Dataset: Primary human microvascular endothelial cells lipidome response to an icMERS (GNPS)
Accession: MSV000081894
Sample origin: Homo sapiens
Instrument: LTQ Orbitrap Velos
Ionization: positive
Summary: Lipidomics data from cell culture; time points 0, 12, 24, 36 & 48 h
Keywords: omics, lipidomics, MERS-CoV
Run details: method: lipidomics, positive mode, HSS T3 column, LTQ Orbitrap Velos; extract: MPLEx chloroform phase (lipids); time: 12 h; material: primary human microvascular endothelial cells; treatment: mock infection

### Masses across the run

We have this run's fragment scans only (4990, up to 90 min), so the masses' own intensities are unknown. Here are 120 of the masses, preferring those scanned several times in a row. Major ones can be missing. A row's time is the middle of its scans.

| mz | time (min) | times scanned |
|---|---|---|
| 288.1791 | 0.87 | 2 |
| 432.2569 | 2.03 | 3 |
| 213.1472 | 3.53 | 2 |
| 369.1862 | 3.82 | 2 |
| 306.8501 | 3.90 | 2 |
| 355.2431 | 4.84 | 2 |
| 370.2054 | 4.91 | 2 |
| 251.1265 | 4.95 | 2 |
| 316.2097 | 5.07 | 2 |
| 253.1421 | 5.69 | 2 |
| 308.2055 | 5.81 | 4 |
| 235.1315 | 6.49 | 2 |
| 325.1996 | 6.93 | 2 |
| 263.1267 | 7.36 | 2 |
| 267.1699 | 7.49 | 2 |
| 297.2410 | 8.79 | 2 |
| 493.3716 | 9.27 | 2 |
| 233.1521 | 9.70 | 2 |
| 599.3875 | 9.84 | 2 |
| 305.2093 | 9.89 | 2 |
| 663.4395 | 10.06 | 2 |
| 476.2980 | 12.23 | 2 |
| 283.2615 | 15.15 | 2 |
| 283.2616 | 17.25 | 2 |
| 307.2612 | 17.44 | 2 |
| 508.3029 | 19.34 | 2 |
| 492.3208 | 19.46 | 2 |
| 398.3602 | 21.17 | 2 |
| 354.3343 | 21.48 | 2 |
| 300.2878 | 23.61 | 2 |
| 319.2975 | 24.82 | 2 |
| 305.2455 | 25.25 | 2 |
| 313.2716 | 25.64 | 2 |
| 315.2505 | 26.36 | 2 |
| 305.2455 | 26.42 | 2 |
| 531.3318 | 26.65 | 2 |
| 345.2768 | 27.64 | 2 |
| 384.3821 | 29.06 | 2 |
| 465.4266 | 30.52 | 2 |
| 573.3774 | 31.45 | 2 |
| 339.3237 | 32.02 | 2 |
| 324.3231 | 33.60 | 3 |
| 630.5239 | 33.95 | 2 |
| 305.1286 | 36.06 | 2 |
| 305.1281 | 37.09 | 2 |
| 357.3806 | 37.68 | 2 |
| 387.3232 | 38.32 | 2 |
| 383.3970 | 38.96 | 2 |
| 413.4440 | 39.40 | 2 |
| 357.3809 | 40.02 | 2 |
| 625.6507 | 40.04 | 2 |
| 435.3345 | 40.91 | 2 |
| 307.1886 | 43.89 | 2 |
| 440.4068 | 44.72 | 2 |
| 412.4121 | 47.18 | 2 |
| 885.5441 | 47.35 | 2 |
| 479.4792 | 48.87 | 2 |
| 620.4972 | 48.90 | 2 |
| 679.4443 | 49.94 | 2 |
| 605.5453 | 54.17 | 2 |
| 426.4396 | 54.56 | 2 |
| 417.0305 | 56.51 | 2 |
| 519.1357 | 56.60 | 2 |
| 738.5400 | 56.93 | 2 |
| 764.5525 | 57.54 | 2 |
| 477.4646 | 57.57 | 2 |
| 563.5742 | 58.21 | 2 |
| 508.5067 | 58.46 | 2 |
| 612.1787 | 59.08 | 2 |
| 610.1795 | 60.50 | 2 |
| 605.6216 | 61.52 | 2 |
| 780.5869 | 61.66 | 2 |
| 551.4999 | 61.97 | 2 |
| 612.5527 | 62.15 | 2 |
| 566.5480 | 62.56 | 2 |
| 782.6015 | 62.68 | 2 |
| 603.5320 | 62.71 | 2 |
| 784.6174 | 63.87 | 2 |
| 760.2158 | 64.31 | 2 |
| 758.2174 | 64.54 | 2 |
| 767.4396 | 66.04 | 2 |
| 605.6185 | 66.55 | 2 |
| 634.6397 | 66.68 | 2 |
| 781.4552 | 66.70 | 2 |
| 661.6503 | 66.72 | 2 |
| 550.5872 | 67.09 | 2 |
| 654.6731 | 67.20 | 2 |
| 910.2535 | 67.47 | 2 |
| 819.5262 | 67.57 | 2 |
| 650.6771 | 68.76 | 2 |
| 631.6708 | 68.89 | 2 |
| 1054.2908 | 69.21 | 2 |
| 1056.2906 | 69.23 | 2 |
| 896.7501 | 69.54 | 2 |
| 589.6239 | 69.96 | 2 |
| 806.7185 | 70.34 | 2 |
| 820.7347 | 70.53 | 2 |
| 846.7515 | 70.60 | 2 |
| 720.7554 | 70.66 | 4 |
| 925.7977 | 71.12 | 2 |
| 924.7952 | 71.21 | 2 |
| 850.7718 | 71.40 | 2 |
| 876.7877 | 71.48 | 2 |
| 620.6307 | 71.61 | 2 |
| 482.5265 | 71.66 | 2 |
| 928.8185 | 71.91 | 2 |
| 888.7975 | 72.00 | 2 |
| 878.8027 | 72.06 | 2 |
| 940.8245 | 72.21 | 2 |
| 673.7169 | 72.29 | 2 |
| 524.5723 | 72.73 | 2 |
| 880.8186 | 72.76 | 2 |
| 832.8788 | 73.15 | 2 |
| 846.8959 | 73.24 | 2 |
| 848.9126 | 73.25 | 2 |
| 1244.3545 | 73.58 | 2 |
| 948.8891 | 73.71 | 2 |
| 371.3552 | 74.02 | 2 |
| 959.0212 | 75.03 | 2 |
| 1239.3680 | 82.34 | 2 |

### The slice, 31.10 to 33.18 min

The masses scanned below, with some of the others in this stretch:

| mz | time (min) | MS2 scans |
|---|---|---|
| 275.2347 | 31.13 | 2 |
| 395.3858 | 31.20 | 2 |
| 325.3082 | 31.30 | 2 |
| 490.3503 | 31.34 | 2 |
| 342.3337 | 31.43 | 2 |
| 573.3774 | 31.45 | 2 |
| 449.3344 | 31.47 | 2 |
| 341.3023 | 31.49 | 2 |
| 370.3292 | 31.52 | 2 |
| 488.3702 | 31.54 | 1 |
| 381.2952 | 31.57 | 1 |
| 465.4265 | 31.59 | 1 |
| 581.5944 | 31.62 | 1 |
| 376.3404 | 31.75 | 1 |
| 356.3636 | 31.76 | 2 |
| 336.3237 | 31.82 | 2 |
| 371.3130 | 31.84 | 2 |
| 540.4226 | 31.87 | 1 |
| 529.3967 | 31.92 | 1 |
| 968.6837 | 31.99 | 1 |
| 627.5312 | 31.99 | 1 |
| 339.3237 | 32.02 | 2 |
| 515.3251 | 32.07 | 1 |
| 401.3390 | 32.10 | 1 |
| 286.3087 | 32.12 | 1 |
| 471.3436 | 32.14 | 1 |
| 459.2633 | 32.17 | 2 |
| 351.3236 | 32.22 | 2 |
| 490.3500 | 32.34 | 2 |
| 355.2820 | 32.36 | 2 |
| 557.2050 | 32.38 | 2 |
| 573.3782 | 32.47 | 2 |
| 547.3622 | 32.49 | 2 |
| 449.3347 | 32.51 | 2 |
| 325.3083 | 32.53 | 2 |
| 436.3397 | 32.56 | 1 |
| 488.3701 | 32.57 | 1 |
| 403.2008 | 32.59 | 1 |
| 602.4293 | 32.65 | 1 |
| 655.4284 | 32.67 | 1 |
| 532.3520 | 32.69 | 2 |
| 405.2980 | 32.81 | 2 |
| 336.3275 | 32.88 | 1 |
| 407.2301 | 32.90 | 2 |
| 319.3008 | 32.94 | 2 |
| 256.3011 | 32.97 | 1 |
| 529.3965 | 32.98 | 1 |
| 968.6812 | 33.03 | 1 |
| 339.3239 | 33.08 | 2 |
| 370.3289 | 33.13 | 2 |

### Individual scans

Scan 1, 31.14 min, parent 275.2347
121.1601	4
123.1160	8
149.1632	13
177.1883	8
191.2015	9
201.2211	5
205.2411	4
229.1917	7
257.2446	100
Composition C19H31O+; not identified further. This scan alone may not settle the call. Some main peaks are unassigned, so the spectrum may be mixed.

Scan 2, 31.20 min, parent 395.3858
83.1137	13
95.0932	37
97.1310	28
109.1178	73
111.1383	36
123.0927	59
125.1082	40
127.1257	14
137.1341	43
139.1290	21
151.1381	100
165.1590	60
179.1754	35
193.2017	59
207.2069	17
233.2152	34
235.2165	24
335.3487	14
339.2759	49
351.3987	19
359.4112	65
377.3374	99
Composition C26H51O2+; not identified further. This scan alone may not settle the call. Some main peaks are unassigned, so the spectrum may be mixed.

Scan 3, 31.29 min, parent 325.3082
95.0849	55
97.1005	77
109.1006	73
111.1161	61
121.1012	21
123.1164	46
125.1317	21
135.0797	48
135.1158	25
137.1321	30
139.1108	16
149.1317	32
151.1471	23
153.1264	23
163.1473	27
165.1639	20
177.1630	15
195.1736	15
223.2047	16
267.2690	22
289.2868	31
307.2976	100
Ion C21H41O2+, likely [M+H]+ of C21H40O2; structure open. Likely class: Fatty Acyls.
Peaks: 307.2976 C21H39O+ loss of H2O; 289.2868 C21H37+ loss of 2 H2O; 223.2047 C15H27O+; 195.1736 C13H23O+; 177.1630 C13H21+; 165.1639 C12H21+; 163.1473 C12H19+; 153.1264 C10H17O+; 151.1471 C11H19+; 149.1317 C11H17+; 139.1108 C9H15O+; 137.1321 C10H17+; 135.1158 C10H15+; 125.1317 C9H17+; 123.1164 C9H15+; 121.1012 C9H13+; 111.1161 C8H15+; 109.1006 C8H13+; 97.1005 C7H13+; 95.0849 C7H11+

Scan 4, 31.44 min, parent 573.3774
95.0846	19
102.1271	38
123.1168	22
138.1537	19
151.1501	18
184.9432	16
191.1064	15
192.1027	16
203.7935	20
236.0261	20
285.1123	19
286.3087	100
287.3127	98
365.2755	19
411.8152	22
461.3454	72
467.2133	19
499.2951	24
Small ions: 123.1168 C9H15+, 102.1271 C6H16N+, 95.0846 C7H11+.

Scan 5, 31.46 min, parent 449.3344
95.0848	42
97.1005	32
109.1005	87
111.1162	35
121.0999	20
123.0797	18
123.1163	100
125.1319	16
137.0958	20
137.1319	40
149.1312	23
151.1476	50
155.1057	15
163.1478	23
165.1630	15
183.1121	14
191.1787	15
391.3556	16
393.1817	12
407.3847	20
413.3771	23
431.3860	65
Small ions: 165.1630 C12H21+, 163.1478 C12H19+, 155.1057 C9H15O2+, 151.1476 C11H19+, 149.1312 C11H17+, 137.1319 C10H17+, 137.0958 C9H13O+, 125.1319 C9H17+, 123.1163 C9H15+, 123.0797 C8H11O+, 121.0999 C9H13+, 111.1162 C8H15+, 109.1005 C8H13+, 97.1005 C7H13+, 95.0848 C7H11+.

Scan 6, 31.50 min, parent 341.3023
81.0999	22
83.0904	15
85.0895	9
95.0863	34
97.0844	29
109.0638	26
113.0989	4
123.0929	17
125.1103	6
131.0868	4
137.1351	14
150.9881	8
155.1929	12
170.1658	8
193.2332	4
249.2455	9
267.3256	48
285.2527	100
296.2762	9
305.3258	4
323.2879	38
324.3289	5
Composition C21H41O3+; not identified further. This scan alone may not settle the call.

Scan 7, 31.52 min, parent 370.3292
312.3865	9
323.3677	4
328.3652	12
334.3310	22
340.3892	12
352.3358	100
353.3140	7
Best ion formula, uncertain: C22H44NO3+. This scan alone may not settle the call. Some main peaks are unassigned, so the spectrum may be mixed.

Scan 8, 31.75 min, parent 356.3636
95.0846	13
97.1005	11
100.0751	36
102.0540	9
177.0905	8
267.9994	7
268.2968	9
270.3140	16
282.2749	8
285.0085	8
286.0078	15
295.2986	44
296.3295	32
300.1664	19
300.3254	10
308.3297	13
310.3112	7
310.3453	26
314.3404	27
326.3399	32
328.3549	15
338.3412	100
Small ions: 102.0540 C4H8NO2+, 100.0751 C5H10NO+, 97.1005 C7H13+, 95.0846 C7H11+.

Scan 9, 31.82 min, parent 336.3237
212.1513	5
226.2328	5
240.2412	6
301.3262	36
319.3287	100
Composition C22H42NO+; not identified further. This scan alone may not settle the call. Some main peaks are unassigned, so the spectrum may be mixed.

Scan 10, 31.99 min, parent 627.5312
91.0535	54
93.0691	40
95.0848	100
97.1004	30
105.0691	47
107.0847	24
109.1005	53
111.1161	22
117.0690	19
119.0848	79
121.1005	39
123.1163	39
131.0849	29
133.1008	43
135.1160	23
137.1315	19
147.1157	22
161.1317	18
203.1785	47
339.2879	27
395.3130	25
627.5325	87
Ion C41H71O4+, likely [M+H-H2O]+ of C41H72O5; structure open. Likely class: Glycerolipids.
Peaks: 627.5325 C41H71O4+ precursor; 395.3130 C24H43O4+; 339.2879 C21H39O3+; 203.1785 C15H23+; 161.1317 C12H17+; 147.1157 C11H15+; 137.1315 C10H17+; 135.1160 C10H15+; 133.1008 C10H13+; 131.0849 C10H11+; 123.1163 C9H15+; 121.1005 C9H13+; 119.0848 C9H11+; 117.0690 C9H9+; 111.1161 C8H15+; 109.1005 C8H13+; 107.0847 C8H11+; 105.0691 C8H9+; 97.1004 C7H13+; 95.0848 C7H11+; 93.0691 C7H9+; 91.0535 C7H7+

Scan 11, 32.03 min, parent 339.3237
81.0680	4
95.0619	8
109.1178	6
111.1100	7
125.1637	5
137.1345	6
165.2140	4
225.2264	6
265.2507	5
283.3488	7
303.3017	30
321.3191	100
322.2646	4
Ion C22H43O2+, likely [M+H]+ of C22H42O2; structure open. Some main peaks are unassigned, so the spectrum may be mixed.

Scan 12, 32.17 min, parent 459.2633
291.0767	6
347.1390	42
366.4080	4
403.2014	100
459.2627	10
Best ion formula, uncertain: C27H40O4P+.
Peaks: 459.2627 C27H40O4P+ precursor; 403.2014 C23H32O4P+ loss of C4H8; 347.1390 C19H24O4P+; 291.0767 C15H16O4P+

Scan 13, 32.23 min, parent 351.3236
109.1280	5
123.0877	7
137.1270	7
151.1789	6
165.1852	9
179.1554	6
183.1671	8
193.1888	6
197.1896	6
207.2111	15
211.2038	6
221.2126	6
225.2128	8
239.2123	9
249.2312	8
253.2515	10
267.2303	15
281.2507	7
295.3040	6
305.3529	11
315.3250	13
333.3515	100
Composition C23H43O2+; not identified further. This scan alone may not settle the call. Some main peaks are unassigned, so the spectrum may be mixed.

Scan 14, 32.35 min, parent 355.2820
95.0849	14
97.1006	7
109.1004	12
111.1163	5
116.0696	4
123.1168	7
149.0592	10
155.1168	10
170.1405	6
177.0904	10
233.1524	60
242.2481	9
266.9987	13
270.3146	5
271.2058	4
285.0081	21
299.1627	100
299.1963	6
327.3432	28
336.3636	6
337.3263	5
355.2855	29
Best ion formula, uncertain: C21H39O4+. This spectrum alone may not be enough to confirm it.

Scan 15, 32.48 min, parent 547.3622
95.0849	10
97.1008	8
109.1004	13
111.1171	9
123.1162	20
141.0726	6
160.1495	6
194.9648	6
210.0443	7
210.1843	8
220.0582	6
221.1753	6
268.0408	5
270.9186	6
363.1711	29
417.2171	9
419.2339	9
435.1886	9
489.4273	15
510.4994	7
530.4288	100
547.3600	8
Small ions: 123.1162 C9H15+, 109.1004 C8H13+, 97.1008 C7H13+, 95.0849 C7H11+.

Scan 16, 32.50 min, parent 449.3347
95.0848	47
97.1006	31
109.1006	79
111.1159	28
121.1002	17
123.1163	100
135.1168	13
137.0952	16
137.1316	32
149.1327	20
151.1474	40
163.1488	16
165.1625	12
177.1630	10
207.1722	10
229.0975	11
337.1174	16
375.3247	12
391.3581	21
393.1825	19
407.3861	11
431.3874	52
Small ions: 165.1625 C12H21+, 151.1474 C11H19+, 137.1316 C10H17+, 137.0952 C9H13O+, 135.1168 C10H15+, 123.1163 C9H15+, 121.1002 C9H13+, 111.1159 C8H15+, 109.1006 C8H13+, 97.1006 C7H13+, 95.0848 C7H11+.

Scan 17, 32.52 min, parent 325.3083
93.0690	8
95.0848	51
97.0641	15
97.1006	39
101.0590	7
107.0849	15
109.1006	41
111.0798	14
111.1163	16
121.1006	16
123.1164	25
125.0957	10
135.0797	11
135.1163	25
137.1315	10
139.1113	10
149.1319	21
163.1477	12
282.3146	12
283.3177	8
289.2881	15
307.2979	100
Ion C21H41O2+, likely [M+H]+ of C21H40O2; structure open. Likely class: Fatty Acyls.
Peaks: 307.2979 C21H39O+ loss of H2O; 289.2881 C21H37+ loss of 2 H2O; 163.1477 C12H19+; 149.1319 C11H17+; 139.1113 C9H15O+; 137.1315 C10H17+; 135.1163 C10H15+; 125.0957 C8H13O+; 123.1164 C9H15+; 121.1006 C9H13+; 111.1163 C8H15+; 111.0798 C7H11O+; 109.1006 C8H13+; 107.0849 C8H11+; 101.0590 C5H9O2+; 97.1006 C7H13+; 97.0641 C6H9O+; 95.0848 C7H11+; 93.0690 C7H9+

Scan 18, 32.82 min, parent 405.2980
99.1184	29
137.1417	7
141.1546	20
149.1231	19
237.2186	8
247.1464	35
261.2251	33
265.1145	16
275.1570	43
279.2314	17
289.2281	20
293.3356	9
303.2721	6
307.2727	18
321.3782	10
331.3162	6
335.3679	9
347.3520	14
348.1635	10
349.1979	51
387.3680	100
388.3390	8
Best ion formula, uncertain: C25H41O4+. This scan alone may not settle the call. Some main peaks are unassigned, so the spectrum may be mixed.

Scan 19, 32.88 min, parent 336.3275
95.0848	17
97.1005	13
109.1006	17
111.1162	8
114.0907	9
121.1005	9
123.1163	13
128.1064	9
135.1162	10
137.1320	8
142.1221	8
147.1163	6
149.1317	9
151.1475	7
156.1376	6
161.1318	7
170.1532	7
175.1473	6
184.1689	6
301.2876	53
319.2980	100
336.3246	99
Small ions: 142.1221 C8H16NO+, 137.1320 C10H17+, 135.1162 C10H15+, 128.1064 C7H14NO+, 123.1163 C9H15+, 121.1005 C9H13+, 114.0907 C6H12NO+, 111.1162 C8H15+, 109.1006 C8H13+, 97.1005 C7H13+, 95.0848 C7H11+.

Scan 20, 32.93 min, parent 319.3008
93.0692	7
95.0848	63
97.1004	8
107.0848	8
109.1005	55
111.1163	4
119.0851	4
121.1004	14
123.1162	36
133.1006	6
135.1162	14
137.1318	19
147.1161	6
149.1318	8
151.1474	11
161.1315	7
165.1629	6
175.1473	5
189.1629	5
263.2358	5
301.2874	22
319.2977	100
Small ions: 151.1474 C11H19+, 149.1318 C11H17+, 147.1161 C11H15+, 137.1318 C10H17+, 135.1162 C10H15+, 133.1006 C10H13+, 123.1162 C9H15+, 121.1004 C9H13+, 119.0851 C9H11+, 111.1163 C8H15+, 109.1005 C8H13+, 107.0848 C8H11+, 97.1004 C7H13+, 95.0848 C7H11+, 93.0692 C7H9+.

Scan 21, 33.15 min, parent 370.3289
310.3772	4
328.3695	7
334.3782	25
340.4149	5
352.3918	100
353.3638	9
Best ion formula, uncertain: C22H44NO3+. This scan alone may not settle the call. Some main peaks are unassigned, so the spectrum may be mixed.

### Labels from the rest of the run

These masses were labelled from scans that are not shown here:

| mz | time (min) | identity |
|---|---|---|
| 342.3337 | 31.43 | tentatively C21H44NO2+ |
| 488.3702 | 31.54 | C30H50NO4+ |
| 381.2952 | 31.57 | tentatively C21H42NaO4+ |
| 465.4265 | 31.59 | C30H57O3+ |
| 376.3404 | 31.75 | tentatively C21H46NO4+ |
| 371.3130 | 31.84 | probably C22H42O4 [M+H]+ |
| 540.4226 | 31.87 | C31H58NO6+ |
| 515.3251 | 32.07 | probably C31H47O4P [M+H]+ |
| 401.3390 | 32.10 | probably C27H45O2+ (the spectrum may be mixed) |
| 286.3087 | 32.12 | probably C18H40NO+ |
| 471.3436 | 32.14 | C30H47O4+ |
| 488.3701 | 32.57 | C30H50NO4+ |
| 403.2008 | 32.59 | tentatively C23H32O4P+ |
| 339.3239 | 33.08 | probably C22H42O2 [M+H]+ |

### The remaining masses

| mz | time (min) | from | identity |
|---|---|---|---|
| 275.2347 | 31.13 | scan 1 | probably C19H31O+ (the spectrum may be mixed) |
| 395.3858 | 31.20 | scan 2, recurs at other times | probably C26H51O2+ (the spectrum may be mixed) (perhaps background, or a peak's tail) |
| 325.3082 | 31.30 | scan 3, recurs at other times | probably C21H40O2 [M+H]+ (perhaps background, or a peak's tail) |
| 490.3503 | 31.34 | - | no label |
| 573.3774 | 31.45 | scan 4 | no label |
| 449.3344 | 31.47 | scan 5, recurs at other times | no label (perhaps background, or a peak's tail) |
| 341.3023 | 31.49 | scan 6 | probably C21H41O3+ |
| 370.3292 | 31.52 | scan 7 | tentatively C22H44NO3+ (the spectrum may be mixed) |
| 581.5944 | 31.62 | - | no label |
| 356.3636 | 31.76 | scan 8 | no label |
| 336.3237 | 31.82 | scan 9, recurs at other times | probably C22H42NO+ (the spectrum may be mixed) (perhaps background, or a peak's tail) |
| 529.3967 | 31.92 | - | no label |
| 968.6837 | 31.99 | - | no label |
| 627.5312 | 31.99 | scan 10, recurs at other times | probably C41H72O5 [M+H-H2O]+ (perhaps background, or a peak's tail) |
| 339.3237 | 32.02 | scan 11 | probably C22H42O2 [M+H]+ (the spectrum may be mixed) |
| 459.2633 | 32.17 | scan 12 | tentatively C27H40O4P+ |
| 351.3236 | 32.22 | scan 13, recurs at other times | probably C23H43O2+ (the spectrum may be mixed) (perhaps background, or a peak's tail) |
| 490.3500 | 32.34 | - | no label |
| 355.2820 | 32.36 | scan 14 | tentatively C21H39O4+ |
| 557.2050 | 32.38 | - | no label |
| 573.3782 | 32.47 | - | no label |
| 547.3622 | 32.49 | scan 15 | no label |
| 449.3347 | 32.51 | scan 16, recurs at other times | no label (perhaps background, or a peak's tail) |
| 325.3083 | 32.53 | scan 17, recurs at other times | probably C21H40O2 [M+H]+ (perhaps background, or a peak's tail) |
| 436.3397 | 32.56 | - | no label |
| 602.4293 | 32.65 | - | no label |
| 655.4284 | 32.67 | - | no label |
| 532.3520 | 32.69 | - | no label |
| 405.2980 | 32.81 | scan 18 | tentatively C25H41O4+ (the spectrum may be mixed) |
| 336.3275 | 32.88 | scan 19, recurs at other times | no label (perhaps background, or a peak's tail) |
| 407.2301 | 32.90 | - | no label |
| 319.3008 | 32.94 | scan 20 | no label |
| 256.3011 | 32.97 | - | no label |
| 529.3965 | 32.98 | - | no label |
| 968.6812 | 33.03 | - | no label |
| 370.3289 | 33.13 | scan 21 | tentatively C22H44NO3+ (the spectrum may be mixed) |